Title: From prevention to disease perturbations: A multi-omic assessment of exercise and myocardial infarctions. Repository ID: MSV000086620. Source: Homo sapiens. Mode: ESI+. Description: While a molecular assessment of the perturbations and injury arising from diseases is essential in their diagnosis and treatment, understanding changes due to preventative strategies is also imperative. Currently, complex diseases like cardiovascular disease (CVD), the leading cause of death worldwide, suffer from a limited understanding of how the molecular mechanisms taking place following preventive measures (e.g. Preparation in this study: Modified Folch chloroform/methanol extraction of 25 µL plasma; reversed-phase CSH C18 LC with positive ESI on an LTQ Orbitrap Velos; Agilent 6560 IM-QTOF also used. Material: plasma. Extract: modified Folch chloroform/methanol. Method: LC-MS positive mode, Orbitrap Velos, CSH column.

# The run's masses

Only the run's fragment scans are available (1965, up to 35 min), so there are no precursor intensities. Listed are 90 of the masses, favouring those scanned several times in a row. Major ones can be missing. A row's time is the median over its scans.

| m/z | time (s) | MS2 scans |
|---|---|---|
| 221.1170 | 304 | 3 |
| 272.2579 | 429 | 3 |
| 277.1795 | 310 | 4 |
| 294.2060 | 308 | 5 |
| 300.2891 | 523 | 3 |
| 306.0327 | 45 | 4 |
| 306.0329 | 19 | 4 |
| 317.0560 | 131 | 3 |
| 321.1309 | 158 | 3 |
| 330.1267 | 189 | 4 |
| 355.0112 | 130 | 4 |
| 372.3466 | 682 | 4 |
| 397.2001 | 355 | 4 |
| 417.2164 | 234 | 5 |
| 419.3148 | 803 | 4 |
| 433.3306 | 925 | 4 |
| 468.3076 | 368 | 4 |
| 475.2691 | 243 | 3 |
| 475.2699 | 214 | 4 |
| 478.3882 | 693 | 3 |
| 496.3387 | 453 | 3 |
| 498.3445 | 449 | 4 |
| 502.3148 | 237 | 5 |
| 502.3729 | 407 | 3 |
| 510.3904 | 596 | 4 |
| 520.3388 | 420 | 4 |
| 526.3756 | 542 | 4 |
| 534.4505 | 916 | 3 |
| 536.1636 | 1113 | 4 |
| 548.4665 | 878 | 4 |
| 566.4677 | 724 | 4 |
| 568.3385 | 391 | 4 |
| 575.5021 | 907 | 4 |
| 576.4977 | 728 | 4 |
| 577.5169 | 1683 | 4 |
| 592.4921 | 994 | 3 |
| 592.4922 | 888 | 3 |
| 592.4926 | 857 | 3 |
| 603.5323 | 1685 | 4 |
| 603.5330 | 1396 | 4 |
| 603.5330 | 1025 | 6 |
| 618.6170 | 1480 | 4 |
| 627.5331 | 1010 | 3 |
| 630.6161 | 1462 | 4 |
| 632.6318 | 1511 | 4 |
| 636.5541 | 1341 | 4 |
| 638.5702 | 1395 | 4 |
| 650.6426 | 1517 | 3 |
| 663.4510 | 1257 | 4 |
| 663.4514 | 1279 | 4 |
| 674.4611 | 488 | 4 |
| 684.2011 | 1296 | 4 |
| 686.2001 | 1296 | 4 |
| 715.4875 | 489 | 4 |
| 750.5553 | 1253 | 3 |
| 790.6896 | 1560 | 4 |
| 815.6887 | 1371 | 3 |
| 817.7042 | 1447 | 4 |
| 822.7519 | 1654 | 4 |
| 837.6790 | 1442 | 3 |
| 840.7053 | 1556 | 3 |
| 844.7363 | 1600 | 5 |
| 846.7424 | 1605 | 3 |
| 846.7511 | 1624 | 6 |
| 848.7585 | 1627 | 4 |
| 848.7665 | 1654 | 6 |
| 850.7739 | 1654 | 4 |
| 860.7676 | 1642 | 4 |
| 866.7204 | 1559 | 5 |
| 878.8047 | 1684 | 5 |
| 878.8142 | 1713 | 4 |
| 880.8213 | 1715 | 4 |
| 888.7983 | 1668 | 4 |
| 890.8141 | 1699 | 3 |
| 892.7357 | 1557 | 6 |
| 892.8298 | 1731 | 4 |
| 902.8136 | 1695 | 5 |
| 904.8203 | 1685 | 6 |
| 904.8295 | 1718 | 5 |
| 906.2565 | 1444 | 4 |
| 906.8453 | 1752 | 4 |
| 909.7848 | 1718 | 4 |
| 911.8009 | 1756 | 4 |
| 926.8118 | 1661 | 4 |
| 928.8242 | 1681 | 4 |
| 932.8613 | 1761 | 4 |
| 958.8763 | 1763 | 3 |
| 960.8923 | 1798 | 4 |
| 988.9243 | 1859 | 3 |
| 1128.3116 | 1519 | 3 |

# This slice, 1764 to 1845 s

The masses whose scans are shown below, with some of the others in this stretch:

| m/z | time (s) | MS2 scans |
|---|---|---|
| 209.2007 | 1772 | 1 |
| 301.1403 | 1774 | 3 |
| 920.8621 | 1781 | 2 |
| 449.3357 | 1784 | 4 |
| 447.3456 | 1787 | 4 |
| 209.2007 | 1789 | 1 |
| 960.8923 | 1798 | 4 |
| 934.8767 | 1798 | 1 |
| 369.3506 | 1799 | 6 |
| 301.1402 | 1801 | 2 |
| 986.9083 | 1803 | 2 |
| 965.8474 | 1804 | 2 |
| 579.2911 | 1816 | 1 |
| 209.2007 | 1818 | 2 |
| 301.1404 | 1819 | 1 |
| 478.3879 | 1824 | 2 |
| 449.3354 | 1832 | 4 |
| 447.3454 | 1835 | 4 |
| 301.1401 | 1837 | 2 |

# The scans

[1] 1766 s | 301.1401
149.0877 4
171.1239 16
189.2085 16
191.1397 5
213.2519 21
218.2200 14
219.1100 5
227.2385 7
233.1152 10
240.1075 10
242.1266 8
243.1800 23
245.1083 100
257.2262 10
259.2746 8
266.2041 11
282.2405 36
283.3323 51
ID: Best ion formula, uncertain: C16H22NaO4+. A better scan would help confirm this.

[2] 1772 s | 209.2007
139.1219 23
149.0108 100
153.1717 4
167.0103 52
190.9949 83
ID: The ion is C13H25N2+. A better scan would help confirm this. Much of the strong signal is not assigned to this ion.

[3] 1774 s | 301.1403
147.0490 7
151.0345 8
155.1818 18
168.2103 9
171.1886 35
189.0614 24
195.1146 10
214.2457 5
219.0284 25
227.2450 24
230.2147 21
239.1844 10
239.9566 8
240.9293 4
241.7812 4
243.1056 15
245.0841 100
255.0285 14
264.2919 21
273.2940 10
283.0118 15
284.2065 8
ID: Best ion formula, uncertain: C16H22NaO4+. A better scan would help confirm this.

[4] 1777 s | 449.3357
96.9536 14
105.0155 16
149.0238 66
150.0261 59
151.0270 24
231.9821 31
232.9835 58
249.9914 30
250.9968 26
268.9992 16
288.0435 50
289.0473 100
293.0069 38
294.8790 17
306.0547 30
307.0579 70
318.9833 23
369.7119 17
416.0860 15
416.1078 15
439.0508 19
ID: Best ion formula, uncertain: C26H45N2O4+. A better scan would help confirm this.

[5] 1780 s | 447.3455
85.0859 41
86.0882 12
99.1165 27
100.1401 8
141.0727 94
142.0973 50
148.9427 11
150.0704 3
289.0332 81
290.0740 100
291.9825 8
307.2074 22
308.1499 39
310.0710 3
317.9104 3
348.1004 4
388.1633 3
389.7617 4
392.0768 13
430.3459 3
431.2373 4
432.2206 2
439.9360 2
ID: Best ion formula, uncertain: C28H47O4+. Much of the strong signal is not assigned to this ion.

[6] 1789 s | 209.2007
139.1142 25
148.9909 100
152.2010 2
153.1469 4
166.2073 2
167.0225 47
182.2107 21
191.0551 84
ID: The ion is C13H25N2+. A better scan would help confirm this. Much of the strong signal is not assigned to this ion.

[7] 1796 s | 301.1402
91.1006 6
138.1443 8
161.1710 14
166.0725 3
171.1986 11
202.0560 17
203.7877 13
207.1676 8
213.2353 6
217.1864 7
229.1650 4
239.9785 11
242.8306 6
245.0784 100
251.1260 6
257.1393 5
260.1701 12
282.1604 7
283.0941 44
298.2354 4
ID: Best ion formula, uncertain: C16H22NaO4+. A better scan would help confirm this.

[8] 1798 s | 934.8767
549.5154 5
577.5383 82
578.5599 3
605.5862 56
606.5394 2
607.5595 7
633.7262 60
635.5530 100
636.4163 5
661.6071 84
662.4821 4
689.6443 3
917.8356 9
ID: The ion is C59H116NO6+.

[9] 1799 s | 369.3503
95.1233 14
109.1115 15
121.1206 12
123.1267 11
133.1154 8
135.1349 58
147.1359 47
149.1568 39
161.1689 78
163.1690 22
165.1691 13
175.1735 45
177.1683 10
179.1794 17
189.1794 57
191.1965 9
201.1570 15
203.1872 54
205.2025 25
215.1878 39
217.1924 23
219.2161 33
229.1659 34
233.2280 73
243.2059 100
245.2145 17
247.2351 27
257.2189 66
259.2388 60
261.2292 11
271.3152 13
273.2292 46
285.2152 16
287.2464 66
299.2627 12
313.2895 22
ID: Best ion formula, uncertain: C27H45+. A better scan would help confirm this. Much of the strong signal is not assigned to this ion.

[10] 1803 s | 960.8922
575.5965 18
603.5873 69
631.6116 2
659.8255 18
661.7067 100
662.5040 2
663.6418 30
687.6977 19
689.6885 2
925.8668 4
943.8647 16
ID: The ion is C61H118NO6+. A better scan would help confirm this.

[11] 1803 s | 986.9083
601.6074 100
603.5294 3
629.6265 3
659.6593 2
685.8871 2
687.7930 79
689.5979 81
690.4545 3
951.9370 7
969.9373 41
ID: Best ion formula, uncertain: C63H120NO6+.

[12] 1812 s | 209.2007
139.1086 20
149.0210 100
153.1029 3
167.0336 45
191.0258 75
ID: The ion is C13H25N2+. A better scan would help confirm this. Much of the strong signal is not assigned to this ion.

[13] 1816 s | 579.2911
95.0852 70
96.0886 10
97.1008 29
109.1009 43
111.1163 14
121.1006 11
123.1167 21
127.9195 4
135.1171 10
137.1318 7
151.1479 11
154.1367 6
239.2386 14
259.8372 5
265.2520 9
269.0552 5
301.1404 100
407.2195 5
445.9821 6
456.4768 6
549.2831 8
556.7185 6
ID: Best ion formula, uncertain: C32H44NaO8+. (p = 0.59).
Annotated peaks:
- 95.0852 C7H11+
- 97.1008 C7H13+
- 109.1009 C8H13+
- 111.1163 C8H15+
- 121.1006 C9H13+
- 123.1167 C9H15+
- 135.1171 C10H15+
- 137.1318 C10H17+
- 151.1479 C11H19+
- 265.2520 C18H33O+
- 301.1404 C16H22NaO4+
- 549.2831 C31H42NaO7+

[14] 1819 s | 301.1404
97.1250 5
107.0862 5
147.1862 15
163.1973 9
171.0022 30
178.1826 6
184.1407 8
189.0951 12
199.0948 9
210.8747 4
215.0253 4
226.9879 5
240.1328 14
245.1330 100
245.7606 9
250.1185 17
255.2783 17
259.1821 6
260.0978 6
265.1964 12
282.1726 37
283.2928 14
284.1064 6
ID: Best ion formula, uncertain: C16H22NaO4+. A better scan would help confirm this.

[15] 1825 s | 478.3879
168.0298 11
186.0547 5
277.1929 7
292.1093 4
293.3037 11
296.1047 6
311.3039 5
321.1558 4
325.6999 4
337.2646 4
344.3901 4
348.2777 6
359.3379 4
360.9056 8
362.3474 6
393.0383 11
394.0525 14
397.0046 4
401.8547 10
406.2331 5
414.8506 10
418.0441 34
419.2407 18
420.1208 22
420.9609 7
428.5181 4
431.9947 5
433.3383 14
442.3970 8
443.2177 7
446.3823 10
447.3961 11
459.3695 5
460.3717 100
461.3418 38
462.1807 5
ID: Best ion formula, uncertain: C29H52NO4+.

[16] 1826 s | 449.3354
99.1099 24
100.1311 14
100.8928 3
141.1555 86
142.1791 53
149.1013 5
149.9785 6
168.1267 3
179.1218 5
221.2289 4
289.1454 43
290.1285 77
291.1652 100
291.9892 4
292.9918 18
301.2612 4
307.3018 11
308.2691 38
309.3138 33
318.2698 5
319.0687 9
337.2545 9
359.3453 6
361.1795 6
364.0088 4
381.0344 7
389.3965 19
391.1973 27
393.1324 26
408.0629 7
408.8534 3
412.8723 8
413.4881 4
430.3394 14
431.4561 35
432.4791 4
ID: Best ion formula, uncertain: C26H45N2O4+. A better scan would help confirm this. Much of the strong signal is not assigned to this ion.

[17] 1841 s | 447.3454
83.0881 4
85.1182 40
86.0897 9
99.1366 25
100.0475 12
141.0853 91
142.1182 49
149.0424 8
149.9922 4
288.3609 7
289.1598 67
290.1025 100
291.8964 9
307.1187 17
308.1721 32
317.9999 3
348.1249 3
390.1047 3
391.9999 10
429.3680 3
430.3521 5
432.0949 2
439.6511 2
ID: Best ion formula, uncertain: C28H47O4+. A better scan would help confirm this. Much of the strong signal is not assigned to this ion.

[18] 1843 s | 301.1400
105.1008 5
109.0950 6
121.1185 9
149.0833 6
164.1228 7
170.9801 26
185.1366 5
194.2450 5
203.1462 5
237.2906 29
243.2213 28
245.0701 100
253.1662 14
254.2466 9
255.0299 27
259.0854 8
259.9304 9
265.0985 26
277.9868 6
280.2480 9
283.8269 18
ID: The ion is C16H22NaO4+. A better scan would help confirm this.

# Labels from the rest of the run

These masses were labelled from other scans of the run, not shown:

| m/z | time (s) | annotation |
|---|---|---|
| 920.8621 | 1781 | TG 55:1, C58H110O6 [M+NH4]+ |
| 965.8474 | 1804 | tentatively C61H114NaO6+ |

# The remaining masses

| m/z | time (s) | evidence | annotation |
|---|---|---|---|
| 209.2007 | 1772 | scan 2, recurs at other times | probably C13H25N2+ (the spectrum may be mixed) (perhaps background, or a peak's tail) |
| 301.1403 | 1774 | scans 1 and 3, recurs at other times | tentatively C16H22NaO4+ (perhaps background, or a peak's tail) |
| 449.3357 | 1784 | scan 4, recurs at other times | tentatively C26H45N2O4+ (perhaps background, or a peak's tail) |
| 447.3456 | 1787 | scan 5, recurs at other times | tentatively C28H47O4+ (the spectrum may be mixed) (perhaps background, or a peak's tail) |
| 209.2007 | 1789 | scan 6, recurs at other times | probably C13H25N2+ (the spectrum may be mixed) (perhaps background, or a peak's tail) |
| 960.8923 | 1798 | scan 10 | probably C61H118NO6+ |
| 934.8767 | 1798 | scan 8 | probably C59H116NO6+ |
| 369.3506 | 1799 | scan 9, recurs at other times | tentatively C27H45+ (the spectrum may be mixed) (perhaps background, or a peak's tail) |
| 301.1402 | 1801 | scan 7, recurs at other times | tentatively C16H22NaO4+ (perhaps background, or a peak's tail) |
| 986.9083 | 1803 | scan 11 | tentatively C63H120NO6+ |
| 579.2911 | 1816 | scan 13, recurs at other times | tentatively C32H44NaO8+ (perhaps background, or a peak's tail) |
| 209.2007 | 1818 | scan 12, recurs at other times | probably C13H25N2+ (the spectrum may be mixed) (perhaps background, or a peak's tail) |
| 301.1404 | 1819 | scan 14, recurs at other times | tentatively C16H22NaO4+ (perhaps background, or a peak's tail) |
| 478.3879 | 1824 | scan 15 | tentatively C29H52NO4+ |
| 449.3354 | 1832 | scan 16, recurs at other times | tentatively C26H45N2O4+ (the spectrum may be mixed) (perhaps background, or a peak's tail) |
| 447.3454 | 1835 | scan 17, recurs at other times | tentatively C28H47O4+ (the spectrum may be mixed) (perhaps background, or a peak's tail) |
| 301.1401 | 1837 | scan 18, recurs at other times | probably C16H22NaO4+ (perhaps background, or a peak's tail) |